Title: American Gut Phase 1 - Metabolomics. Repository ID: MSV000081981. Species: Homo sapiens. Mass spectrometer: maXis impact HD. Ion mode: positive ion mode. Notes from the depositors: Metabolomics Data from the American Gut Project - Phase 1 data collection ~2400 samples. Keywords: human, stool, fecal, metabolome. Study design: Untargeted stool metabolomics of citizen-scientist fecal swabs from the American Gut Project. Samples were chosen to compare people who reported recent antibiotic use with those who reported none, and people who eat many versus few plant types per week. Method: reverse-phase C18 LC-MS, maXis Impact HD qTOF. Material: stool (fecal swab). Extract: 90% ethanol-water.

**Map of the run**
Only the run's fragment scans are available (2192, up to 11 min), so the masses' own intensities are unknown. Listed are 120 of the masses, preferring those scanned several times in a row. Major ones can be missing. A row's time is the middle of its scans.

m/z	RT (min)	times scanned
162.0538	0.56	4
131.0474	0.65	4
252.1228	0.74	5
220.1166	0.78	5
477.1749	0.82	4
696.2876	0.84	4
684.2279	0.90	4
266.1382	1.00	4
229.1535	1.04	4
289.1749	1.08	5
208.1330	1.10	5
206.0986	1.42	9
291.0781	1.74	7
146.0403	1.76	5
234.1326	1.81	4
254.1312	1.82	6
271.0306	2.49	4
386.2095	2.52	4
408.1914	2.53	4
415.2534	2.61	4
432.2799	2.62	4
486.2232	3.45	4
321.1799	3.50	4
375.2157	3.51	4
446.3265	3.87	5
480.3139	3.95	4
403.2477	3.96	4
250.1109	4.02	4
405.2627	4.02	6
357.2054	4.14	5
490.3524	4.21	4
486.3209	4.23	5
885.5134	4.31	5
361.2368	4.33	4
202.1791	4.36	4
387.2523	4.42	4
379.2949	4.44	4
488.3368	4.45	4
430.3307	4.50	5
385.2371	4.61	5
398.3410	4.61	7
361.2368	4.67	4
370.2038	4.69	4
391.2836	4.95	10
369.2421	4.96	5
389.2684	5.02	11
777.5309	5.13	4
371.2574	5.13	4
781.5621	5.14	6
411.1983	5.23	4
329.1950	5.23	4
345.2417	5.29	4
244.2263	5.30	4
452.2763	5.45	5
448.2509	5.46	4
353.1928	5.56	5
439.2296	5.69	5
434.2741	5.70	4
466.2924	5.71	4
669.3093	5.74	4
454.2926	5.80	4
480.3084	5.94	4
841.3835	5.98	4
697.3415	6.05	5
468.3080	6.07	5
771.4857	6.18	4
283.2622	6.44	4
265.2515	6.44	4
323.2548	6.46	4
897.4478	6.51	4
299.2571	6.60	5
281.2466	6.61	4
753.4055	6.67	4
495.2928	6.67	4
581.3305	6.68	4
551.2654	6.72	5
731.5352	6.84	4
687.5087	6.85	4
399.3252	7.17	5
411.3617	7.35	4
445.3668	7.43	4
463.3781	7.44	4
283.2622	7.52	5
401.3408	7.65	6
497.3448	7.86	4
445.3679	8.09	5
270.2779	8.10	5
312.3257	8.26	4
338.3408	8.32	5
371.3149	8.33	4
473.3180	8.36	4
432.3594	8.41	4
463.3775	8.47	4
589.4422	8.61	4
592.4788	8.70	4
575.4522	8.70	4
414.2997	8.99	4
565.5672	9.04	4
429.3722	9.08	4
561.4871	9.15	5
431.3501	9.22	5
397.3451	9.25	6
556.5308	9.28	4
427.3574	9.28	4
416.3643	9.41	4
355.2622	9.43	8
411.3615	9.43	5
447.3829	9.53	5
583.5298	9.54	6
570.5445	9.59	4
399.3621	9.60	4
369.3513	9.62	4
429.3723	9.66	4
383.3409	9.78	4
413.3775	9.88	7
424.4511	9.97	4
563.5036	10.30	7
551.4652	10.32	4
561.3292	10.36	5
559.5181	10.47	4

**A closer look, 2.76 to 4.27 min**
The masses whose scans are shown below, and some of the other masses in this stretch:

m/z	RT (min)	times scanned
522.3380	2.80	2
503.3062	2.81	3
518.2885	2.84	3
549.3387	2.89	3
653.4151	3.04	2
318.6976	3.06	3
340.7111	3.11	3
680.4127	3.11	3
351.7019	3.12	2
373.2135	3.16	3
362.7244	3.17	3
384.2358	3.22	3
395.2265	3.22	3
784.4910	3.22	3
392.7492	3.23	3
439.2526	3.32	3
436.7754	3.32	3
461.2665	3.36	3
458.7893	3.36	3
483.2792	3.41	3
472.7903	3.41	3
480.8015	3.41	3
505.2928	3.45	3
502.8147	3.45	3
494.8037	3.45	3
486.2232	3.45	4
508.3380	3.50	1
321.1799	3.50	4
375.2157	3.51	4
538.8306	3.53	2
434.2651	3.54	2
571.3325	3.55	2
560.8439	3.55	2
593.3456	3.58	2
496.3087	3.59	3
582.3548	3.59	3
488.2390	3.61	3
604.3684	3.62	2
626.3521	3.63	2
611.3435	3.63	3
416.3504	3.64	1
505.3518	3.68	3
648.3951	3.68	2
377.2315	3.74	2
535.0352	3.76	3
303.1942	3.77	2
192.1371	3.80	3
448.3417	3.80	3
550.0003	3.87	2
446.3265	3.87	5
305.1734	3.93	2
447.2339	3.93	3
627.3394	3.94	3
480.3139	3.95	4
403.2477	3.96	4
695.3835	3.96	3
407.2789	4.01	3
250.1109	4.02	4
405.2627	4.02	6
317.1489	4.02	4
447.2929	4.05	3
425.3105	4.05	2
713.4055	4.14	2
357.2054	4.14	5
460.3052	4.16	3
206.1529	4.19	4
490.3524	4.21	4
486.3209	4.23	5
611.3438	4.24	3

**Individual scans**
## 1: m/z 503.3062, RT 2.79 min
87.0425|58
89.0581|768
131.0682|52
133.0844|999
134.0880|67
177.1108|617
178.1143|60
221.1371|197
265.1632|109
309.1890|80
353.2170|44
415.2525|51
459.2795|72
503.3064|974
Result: Putatively undecaethylene glycol (C22H46O12, [M+H]+): C(O)COCCOCCOCCOCCOCCOCCOCCOCCOCCOCCO. (Organic oxygen compounds / Organooxygen compounds).
Peak formulas, by exact mass:
- 503.3064 C22H47O12+ precursor
- 265.1632 C12H25O6+
- 221.1371 C10H21O5+
- 177.1108 C8H17O4+
- 133.0844 C6H13O3+
- 131.0682 C6H11O3+
- 89.0581 C4H9O2+
- 87.0425 C4H7O2+

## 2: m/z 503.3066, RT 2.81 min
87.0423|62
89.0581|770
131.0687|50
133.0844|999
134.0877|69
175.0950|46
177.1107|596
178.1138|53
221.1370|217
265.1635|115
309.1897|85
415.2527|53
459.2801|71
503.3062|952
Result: Neutral formula C22H46O12 ([M+H]+); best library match undecaethylene glycol, SMILES C(COCCOCCOCCOCCOCCOCCOCCOCCO)OCCOCCO. A positional isomer or stereoisomer could give the same spectrum. Belongs to Organooxygen compounds.
Peak formulas, by exact mass:
- 503.3062 C22H47O12+ precursor
- 265.1635 C12H25O6+
- 221.1370 C10H21O5+
- 177.1107 C8H17O4+
- 175.0950 C8H15O4+
- 133.0844 C6H13O3+
- 131.0687 C6H11O3+
- 89.0581 C4H9O2+
- 87.0423 C4H7O2+

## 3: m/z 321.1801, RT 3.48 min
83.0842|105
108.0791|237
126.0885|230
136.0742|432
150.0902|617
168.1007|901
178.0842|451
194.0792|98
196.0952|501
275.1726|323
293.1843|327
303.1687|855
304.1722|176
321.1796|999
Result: The ion is C17H25N2O4+.
Peak formulas, by exact mass:
- 321.1796 C17H25N2O4+ precursor
- 303.1687 C17H23N2O3+
- 293.1843 C16H25N2O3+
- 275.1726 C16H23N2O2+
- 196.0952 C10H14NO3+
- 194.0792 C10H12NO3+
- 178.0842 C10H12NO2+
- 168.1007 C9H14NO2+
- 150.0902 C9H12NO+
- 136.0742 C8H10NO+
- 108.0791 C7H10N+
- 83.0842 C6H11+

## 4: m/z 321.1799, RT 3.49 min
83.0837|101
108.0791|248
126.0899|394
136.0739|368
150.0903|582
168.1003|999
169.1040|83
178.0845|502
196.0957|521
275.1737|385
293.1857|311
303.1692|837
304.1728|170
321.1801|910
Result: The ion is C17H25N2O4+.
Peak formulas, by exact mass:
- 321.1801 C17H25N2O4+ precursor
- 303.1692 C17H23N2O3+
- 293.1857 C16H25N2O3+
- 275.1737 C16H23N2O2+
- 196.0957 C10H14NO3+
- 178.0845 C10H12NO2+
- 168.1003 C9H14NO2+
- 150.0903 C9H12NO+
- 136.0739 C8H10NO+
- 126.0899 C7H12NO+
- 108.0791 C7H10N+
- 83.0837 C6H11+

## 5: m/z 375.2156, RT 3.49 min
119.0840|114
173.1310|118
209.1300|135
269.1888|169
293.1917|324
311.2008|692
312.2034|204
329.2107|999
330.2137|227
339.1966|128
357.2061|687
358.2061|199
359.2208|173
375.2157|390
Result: Likely formula C22H30O5 ([M+H]+, ion C22H31O5+).
Peak formulas, by exact mass:
- 375.2157 C22H31O5+ precursor
- 357.2061 C22H29O4+
- 329.2107 C21H29O3+
- 269.1888 C19H25O+
- 209.1300 C16H17+
- 173.1310 C13H17+
- 119.0840 C9H11+

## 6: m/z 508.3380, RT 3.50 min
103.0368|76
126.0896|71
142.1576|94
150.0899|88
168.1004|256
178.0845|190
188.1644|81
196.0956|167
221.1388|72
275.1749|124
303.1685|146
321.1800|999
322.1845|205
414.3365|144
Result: Low-mass fragments fit 142.1576 C9H20N+. Ranked ion formulas (unconfirmed): C27H46N3O6+, score 0.16. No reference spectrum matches.

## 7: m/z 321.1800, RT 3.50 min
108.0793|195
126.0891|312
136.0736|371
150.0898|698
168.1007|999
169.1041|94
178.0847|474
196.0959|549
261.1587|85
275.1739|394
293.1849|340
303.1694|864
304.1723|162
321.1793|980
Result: The ion is C17H25N2O4+.
Peak formulas, by exact mass:
- 321.1793 C17H25N2O4+ precursor
- 303.1694 C17H23N2O3+
- 293.1849 C16H25N2O3+
- 275.1739 C16H23N2O2+
- 261.1587 C15H21N2O2+
- 196.0959 C10H14NO3+
- 178.0847 C10H12NO2+
- 168.1007 C9H14NO2+
- 150.0898 C9H12NO+
- 136.0736 C8H10NO+
- 126.0891 C7H12NO+
- 108.0793 C7H10N+

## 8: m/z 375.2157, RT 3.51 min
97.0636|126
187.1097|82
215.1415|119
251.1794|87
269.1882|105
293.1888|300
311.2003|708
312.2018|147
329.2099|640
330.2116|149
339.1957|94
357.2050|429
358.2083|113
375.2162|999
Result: The ion is C22H31O5+.
Peak formulas, by exact mass:
- 375.2162 C22H31O5+ precursor
- 357.2050 C22H29O4+
- 329.2099 C21H29O3+
- 311.2003 C21H27O2+
- 293.1888 C21H25O+
- 269.1882 C19H25O+
- 251.1794 C19H23+
- 215.1415 C15H19O+
- 187.1097 C13H15O+
- 97.0636 C6H9O+

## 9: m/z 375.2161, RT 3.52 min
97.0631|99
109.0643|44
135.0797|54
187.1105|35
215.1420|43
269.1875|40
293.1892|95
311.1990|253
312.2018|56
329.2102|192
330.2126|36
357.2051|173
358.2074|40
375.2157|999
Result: The ion is C22H31O5+.
Peak formulas, by exact mass:
- 375.2157 C22H31O5+ precursor
- 357.2051 C22H29O4+
- 329.2102 C21H29O3+
- 311.1990 C21H27O2+
- 293.1892 C21H25O+
- 269.1875 C19H25O+
- 215.1420 C15H19O+
- 187.1105 C13H15O+
- 135.0797 C9H11O+
- 109.0643 C7H9O+
- 97.0631 C6H9O+

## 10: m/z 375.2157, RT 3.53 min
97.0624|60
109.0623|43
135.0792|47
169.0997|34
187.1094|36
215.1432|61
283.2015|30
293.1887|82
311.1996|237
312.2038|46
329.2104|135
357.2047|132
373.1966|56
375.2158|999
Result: Likely formula C22H30O5 ([M+H]+, ion C22H31O5+).
Ranked candidates for C22H30O5 [M+H]+:
- CC1CC2C3CCC4=CC(=O)CCC4(C)C3C(O)CC2(C)C1C(=O)C(=O)O: 7%
- CC1CC2C3CCC4=CC(=O)CCC4(C)C3C(O)CC2(C=O)C1C(=O)CO: 3%
- other: 90%
Peak formulas, by exact mass:
- 375.2158 C22H31O5+ precursor
- 357.2047 C22H29O4+
- 329.2104 C21H29O3+
- 311.1996 C21H27O2+
- 293.1887 C21H25O+
- 283.2015 C20H27O+
- 187.1094 C13H15O+
- 169.0997 C13H13+
- 135.0792 C9H11O+

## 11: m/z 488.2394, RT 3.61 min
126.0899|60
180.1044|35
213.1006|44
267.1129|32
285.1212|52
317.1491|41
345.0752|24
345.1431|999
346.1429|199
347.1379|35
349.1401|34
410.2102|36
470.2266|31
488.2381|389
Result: The ion is C25H34N3O7+.
Peak formulas, by exact mass:
- 488.2381 C25H34N3O7+ precursor
- 346.1429 C22H20NO3+
- 285.1212 C16H17N2O3+
- 213.1006 C13H13N2O+
- 126.0899 C7H12NO+

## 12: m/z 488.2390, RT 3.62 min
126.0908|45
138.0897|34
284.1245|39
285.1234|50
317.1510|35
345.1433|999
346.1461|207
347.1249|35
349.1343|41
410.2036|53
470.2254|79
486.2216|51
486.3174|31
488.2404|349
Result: The ion is C25H34N3O7+.
Peak formulas, by exact mass:
- 488.2404 C25H34N3O7+ precursor
- 470.2254 C25H32N3O6+
- 410.2036 C23H28N3O4+
- 349.1343 C17H21N2O6+
- 285.1234 C16H17N2O3+
- 126.0908 C7H12NO+

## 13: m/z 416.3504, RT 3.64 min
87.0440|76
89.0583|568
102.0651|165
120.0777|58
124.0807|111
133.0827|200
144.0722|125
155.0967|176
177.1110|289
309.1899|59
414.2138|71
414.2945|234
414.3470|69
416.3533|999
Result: Low-mass fragments fit 89.0583 C4H9O2+, 87.0440 C4H7O2+. Possible markers: 89.0583 (polyethylene glycol unit). Formula: undetermined. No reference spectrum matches.

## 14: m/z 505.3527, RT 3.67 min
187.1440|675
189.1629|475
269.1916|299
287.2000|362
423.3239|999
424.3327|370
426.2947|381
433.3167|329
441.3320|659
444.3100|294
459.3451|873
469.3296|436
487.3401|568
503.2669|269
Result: The ion is C30H49O6+.
Ranked candidates for C30H48O6 [M+H]+:
- weigelic acid, CC1CCC2(C(=O)O)CCC3(C)C(=CCC4C5(C)C(O)C(O)C(O)C(C)(CO)C5CCC43C)C2C1C: 6%
- 1,2,3,19-Tetrahydroxyurs-12-en-28-oic acid, CC1CCC2(C(=O)O)CCC3(C)C(=CCC4C5(C)C(O)C(O)C(O)C(C)(C)C5CCC43C)C2C1(C)O: 6%
- other: 88%
Peak formulas, by exact mass:
- 487.3401 C30H47O5+
- 469.3296 C30H45O4+
- 459.3451 C29H47O4+
- 441.3320 C29H45O3+
- 423.3239 C29H43O2+
- 287.2000 C19H27O2+
- 189.1629 C14H21+

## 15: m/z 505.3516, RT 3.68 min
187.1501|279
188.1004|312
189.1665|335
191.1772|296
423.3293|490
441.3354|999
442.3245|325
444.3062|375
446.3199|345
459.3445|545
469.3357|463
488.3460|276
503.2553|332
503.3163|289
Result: The ion is C30H49O6+.

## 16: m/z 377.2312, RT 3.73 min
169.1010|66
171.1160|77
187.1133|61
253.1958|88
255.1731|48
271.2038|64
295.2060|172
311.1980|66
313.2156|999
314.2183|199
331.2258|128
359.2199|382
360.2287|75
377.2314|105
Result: Likely formula C22H32O5 ([M+H]+, ion C22H33O5+).
Peak formulas, by exact mass:
- 377.2314 C22H33O5+ precursor
- 359.2199 C22H31O4+
- 331.2258 C21H31O3+
- 313.2156 C21H29O2+
- 311.1980 C21H27O2+
- 271.2038 C19H27O+
- 255.1731 C18H23O+
- 171.1160 C13H15+
- 169.1010 C13H13+

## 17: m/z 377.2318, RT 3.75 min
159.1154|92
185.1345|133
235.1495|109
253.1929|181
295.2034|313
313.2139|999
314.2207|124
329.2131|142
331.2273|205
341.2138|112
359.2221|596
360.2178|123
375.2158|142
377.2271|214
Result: Likely formula C22H32O5 ([M+H]+, ion C22H33O5+).
Peak formulas, by exact mass:
- 377.2271 C22H33O5+ precursor
- 313.2139 C21H29O2+
- 295.2034 C21H27O+
- 253.1929 C19H25+
- 159.1154 C12H15+

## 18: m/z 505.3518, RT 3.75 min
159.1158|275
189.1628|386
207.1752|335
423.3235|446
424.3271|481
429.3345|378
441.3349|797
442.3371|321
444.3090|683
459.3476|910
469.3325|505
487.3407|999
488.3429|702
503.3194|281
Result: The ion is C30H49O6+.
Ranked candidates for C30H48O6 [M+H]+:
- weigelic acid, CC1CCC2(C(=O)O)CCC3(C)C(=CCC4C5(C)C(O)C(O)C(O)C(C)(CO)C5CCC43C)C2C1C: 10%
- Isothankunic acid, CC1CCC2(C(=O)O)CCC3(C)C(=CCC4C3(C)CC(O)C3(O)C(C)(CO)C(O)CCC43C)C2C1C: 4%
- other: 86%
Peak formulas, by exact mass:
- 487.3407 C30H47O5+
- 441.3349 C29H45O3+
- 429.3345 C28H45O3+
- 423.3235 C29H43O2+
- 189.1628 C14H21+
- 159.1158 C12H15+

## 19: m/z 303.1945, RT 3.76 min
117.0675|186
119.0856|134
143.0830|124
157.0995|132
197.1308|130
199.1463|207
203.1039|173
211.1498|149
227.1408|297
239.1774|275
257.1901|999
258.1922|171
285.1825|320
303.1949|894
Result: The ion is C19H27O3+.
Peak formulas, by exact mass:
- 303.1949 C19H27O3+ precursor
- 285.1825 C19H25O2+
- 257.1901 C18H25O+
- 239.1774 C18H23+
- 227.1408 C16H19O+
- 203.1039 C13H15O2+
- 199.1463 C15H19+
- 197.1308 C15H17+
- 157.0995 C12H13+
- 119.0856 C9H11+

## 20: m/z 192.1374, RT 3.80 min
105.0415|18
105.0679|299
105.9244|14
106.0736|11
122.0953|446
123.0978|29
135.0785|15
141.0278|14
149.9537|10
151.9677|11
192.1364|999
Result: Likely formula C12H17NO ([M+H]+, ion C12H18NO+).
Ranked candidates for C12H17NO [M+H]+:
- N-Phenethylisobutyramide, CC(C)C(=O)NCCc1ccccc1: 24%
- C4 0 N-Acyl 2-phenylethylamine, CCCC(=O)NCCc1ccccc1: 13%
- other: 63%
Peak formulas, by exact mass:
- 192.1364 C12H18NO+ precursor
- 122.0953 C8H12N+
- 105.0679 C8H9+

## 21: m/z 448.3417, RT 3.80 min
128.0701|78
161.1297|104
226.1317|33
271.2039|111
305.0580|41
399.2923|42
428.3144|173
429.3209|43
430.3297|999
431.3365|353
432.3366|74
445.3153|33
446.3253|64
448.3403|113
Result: The ion is C27H46NO4+. Class: Steroids and steroid derivatives.
Peak formulas, by exact mass:
- 448.3403 C27H46NO4+ precursor
- 430.3297 C27H44NO3+
- 271.2039 C19H27O+
- 128.0701 C6H10NO2+

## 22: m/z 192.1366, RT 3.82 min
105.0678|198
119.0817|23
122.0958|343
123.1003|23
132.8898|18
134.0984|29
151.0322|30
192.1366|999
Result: Likely formula C12H17NO ([M+H]+, ion C12H18NO+).
Ranked candidates for C12H17NO [M+H]+:
- N-Phenethylisobutyramide, CC(C)C(=O)NCCc1ccccc1: 24%
- C4 0 N-Acyl 2-phenylethylamine, CCCC(=O)NCCc1ccccc1: 13%
- other: 63%
Peak formulas, by exact mass:
- 192.1366 C12H18NO+ precursor
- 122.0958 C8H12N+
- 105.0678 C8H9+

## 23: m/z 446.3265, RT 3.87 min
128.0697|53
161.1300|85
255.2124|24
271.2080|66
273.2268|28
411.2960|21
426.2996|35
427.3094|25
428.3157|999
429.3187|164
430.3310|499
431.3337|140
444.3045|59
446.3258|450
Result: The ion is C27H44NO4+. Class: Steroids and steroid derivatives.
Peak formulas, by exact mass:
- 446.3258 C27H44NO4+ precursor
- 428.3157 C27H42NO3+
- 161.1300 C12H17+
- 128.0697 C6H10NO2+

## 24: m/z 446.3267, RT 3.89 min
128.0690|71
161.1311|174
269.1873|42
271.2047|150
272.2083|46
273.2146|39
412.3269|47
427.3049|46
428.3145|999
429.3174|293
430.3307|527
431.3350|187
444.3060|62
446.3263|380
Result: The ion is C27H44NO4+. Class: Steroids and steroid derivatives.
Peak formulas, by exact mass:
- 446.3263 C27H44NO4+ precursor
- 428.3145 C27H42NO3+
- 271.2047 C19H27O+
- 269.1873 C19H25O+
- 161.1311 C12H17+
- 128.0690 C6H10NO2+

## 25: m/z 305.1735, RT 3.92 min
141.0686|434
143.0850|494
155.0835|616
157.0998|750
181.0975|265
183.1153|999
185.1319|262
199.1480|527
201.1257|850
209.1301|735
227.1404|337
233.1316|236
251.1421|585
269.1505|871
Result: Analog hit: Compactin diol lactone | CC1C=CC2=CCCC(O)C2C1CCC1CC(O)CC(=O)O1 | [M+H]+ | delta -2.0157 | -H2. Formula C18H24O4, [M+H]+. Reads as two fewer hydrogens (one more ring or double bond). The link is tentative.
Peak formulas, by exact mass:
- 269.1505 C18H21O2+
- 251.1421 C18H19O+
- 233.1316 C18H17+
- 227.1404 C16H19O+
- 209.1301 C16H17+
- 201.1257 C14H17O+
- 199.1480 C15H19+
- 185.1319 C14H17+
- 183.1153 C14H15+
- 157.0998 C12H13+
- 155.0835 C12H11+
- 143.0850 C11H11+
- 141.0686 C11H9+

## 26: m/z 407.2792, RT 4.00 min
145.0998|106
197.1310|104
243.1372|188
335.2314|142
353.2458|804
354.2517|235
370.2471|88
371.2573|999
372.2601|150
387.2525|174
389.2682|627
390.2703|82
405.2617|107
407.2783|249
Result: The ion is C24H39O5+. Class: Steroids and steroid derivatives.
Peak formulas, by exact mass:
- 407.2783 C24H39O5+ precursor
- 389.2682 C24H37O4+
- 371.2573 C24H35O3+
- 353.2458 C24H33O2+
- 197.1310 C15H17+
- 145.0998 C11H13+

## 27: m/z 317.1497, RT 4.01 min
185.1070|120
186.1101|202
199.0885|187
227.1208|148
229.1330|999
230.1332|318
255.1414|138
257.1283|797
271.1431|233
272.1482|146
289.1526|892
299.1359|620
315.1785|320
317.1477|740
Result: Likely formula C17H20N2O4 ([M+H]+, ion C17H21N2O4+).
Peak formulas, by exact mass:
- 317.1477 C17H21N2O4+ precursor
- 299.1359 C17H19N2O3+
- 289.1526 C16H21N2O3+
- 271.1431 C16H19N2O2+
- 257.1283 C15H17N2O2+
- 229.1330 C14H17N2O+
- 186.1101 C9H16NO3+
- 185.1070 C12H13N2+

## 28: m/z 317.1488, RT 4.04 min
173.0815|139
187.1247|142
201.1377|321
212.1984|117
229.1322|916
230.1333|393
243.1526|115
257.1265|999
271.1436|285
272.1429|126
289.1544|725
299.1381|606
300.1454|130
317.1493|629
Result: Likely formula C17H20N2O4 ([M+H]+, ion C17H21N2O4+).
Peak formulas, by exact mass:
- 317.1493 C17H21N2O4+ precursor
- 299.1381 C17H19N2O3+
- 289.1544 C16H21N2O3+
- 271.1436 C16H19N2O2+
- 257.1265 C15H17N2O2+
- 229.1322 C14H17N2O+
- 201.1377 C13H17N2+

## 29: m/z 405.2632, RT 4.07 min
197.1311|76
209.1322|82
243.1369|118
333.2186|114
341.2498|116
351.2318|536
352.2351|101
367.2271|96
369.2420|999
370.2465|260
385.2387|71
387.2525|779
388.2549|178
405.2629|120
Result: The ion is C24H37O5+. Class: Steroids and steroid derivatives.
Peak formulas, by exact mass:
- 405.2629 C24H37O5+ precursor
- 387.2525 C24H35O4+
- 369.2420 C24H33O3+
- 351.2318 C24H31O2+
- 333.2186 C24H29O+
- 243.1369 C16H19O2+
- 209.1322 C16H17+
- 197.1311 C15H17+

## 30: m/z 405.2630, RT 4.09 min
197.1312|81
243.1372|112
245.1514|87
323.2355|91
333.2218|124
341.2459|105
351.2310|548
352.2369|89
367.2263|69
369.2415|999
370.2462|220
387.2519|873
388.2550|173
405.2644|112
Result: Level 3: C24H36O5 | [M+H]+ | 3a-7,12-diketo-cholanic-acid or isomer | C1CC2(C)C(CC(=O)C3C2CC(=O)C2(C)C(C(C)CCC(=O)O)CCC32)CC1O Ambiguous: CC(CCC(=O)O)C1CCC2C3C(=O)C(=O)C4CC(O)CCC4(C)C3CCC12C fits too. (Lipids and lipid-like molecules > Steroids and steroid derivatives).
Peak formulas, by exact mass:
- 405.2644 C24H37O5+ precursor
- 387.2519 C24H35O4+
- 369.2415 C24H33O3+
- 351.2310 C24H31O2+
- 341.2459 C23H33O2+
- 323.2355 C23H31O+
- 243.1372 C16H19O2+
- 197.1312 C15H17+

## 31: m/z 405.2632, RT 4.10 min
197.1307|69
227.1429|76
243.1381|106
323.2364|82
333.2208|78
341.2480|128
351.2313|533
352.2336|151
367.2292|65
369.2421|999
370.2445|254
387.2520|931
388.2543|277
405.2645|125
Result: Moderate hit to 3a-7,12-diketo-cholanic-acid, CC(CCC(=O)O)C1CCC2C3C(=O)CC4CC(O)CCC4(C)C3CC(=O)C12C; C24H36O5 as [M+H]+. The formula is firmer than the structure. Alternative with the same formula: CC(CCC(=O)O)C1CCC2C3C(=O)C(=O)C4CC(O)CCC4(C)C3CCC12C. (Lipids and lipid-like molecules / Steroids and steroid derivatives).
Peak formulas, by exact mass:
- 405.2645 C24H37O5+ precursor
- 387.2520 C24H35O4+
- 369.2421 C24H33O3+
- 351.2313 C24H31O2+
- 333.2208 C24H29O+
- 323.2364 C23H31O+
- 197.1307 C15H17+

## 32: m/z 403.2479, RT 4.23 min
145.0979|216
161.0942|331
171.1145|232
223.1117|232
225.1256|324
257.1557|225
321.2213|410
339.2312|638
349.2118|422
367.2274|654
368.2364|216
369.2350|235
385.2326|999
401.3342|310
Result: The ion is C24H35O5+.
Ranked candidates for C24H34O5 [M+H]+:
- Dehydrocholic acid, CC(CCC(=O)O)C1CCC2C3C(=O)CC4CC(=O)CCC4(C)C3CC(=O)C12C: 7%
- CC(CCC(=O)O)C1CCC2C3CCC4=C(O)C(=O)CCC4(C)C3CC(=O)C12C: 5%
- other: 88%
Peak formulas, by exact mass:
- 385.2326 C24H33O4+
- 349.2118 C24H29O2+
- 339.2312 C23H31O2+
- 321.2213 C23H29O+
- 225.1256 C16H17O+
- 171.1145 C13H15+
- 161.0942 C11H13O+

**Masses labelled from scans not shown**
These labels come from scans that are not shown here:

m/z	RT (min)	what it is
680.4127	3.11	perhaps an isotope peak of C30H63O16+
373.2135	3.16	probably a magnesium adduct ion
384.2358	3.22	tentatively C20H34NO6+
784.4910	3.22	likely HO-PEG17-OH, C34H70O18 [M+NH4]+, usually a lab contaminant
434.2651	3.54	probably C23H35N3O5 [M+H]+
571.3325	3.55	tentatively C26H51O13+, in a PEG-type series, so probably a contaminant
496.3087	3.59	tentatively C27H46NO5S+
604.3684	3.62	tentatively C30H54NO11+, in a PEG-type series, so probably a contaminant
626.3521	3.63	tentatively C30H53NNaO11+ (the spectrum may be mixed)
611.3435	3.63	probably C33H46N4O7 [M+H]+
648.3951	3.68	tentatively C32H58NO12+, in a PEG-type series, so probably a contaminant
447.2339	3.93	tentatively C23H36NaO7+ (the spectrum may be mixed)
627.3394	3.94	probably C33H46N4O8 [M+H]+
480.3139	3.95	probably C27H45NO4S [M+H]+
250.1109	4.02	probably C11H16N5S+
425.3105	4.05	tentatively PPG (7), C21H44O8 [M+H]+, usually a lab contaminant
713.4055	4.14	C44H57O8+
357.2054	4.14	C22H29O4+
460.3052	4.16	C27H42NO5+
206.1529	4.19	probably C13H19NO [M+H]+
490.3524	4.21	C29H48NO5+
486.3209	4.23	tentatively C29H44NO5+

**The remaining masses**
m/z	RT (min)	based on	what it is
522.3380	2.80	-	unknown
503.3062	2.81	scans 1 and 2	putatively undecaethylene glycol, C22H46O12 [M+H]+, usually a lab contaminant
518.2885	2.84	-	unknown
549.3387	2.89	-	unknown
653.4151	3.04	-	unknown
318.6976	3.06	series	probably an ethoxylated polymer, one of a series 44.026 Da apart in neutral mass
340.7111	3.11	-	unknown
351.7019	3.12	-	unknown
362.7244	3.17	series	probably an ethoxylated polymer, one of a series 44.026 Da apart in neutral mass
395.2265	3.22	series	probably an ethoxylated polymer, one of a series 44.026 Da apart in neutral mass
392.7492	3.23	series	probably an ethoxylated polymer, one of a series 44.026 Da apart in neutral mass
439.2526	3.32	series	probably an ethoxylated polymer, one of a series 44.026 Da apart in neutral mass
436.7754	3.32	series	probably an ethoxylated polymer, one of a series 44.026 Da apart in neutral mass
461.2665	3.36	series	probably an ethoxylated polymer, one of a series 44.026 Da apart in neutral mass
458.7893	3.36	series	probably an ethoxylated polymer, one of a series 44.026 Da apart in neutral mass
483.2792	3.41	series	probably an ethoxylated polymer, one of a series 44.026 Da apart in neutral mass
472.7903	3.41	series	probably an ethoxylated polymer, one of a series 44.026 Da apart in neutral mass
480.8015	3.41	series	probably an ethoxylated polymer, one of a series 44.026 Da apart in neutral mass
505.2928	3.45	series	probably an ethoxylated polymer, one of a series 44.026 Da apart in neutral mass
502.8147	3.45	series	probably an ethoxylated polymer, one of a series 44.026 Da apart in neutral mass
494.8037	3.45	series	probably an ethoxylated polymer, one of a series 44.026 Da apart in neutral mass
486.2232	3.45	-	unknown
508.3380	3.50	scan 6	unknown
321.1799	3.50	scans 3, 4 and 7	C17H25N2O4+
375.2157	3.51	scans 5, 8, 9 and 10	probably C22H30O5 [M+H]+
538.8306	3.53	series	probably an ethoxylated polymer, one of a series 44.026 Da apart in neutral mass
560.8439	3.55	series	probably an ethoxylated polymer, one of a series 44.026 Da apart in neutral mass
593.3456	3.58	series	probably an ethoxylated polymer, one of a series 44.026 Da apart in neutral mass
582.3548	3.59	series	probably an ethoxylated polymer, one of a series 44.026 Da apart in neutral mass
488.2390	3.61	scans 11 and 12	C25H34N3O7+
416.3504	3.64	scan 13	unknown
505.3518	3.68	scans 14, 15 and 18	C30H49O6+
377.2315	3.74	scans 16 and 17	probably C22H32O5 [M+H]+
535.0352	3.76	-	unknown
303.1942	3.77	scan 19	C19H27O3+
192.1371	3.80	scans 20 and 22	probably C12H17NO [M+H]+
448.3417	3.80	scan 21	C27H46NO4+
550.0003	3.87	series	probably an ethoxylated polymer, one of a series 44.026 Da apart in neutral mass
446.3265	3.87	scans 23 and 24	C27H44NO4+
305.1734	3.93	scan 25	probably C18H24O4 [M+H]+
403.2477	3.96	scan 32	C24H35O5+
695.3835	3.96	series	probably an ethoxylated polymer, one of a series 44.026 Da apart in neutral mass
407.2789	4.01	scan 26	C24H39O5+
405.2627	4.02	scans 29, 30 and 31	tentatively 3a-7,12-diketo-cholanic-acid or an isomer, C24H36O5 [M+H]+
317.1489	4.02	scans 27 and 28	probably C17H20N2O4 [M+H]+
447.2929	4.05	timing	probably [M+Na]+ of the molecule that gives 425.3105 (tentatively PPG (7)), usually a lab contaminant
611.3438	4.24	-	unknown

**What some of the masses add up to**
- At 4.05 min, 2 masses probably come from one molecule, tentatively PPG (7) (C21H44O8), usually a lab contaminant: 425.3105 [M+H]+ and 447.2929 [M+Na]+.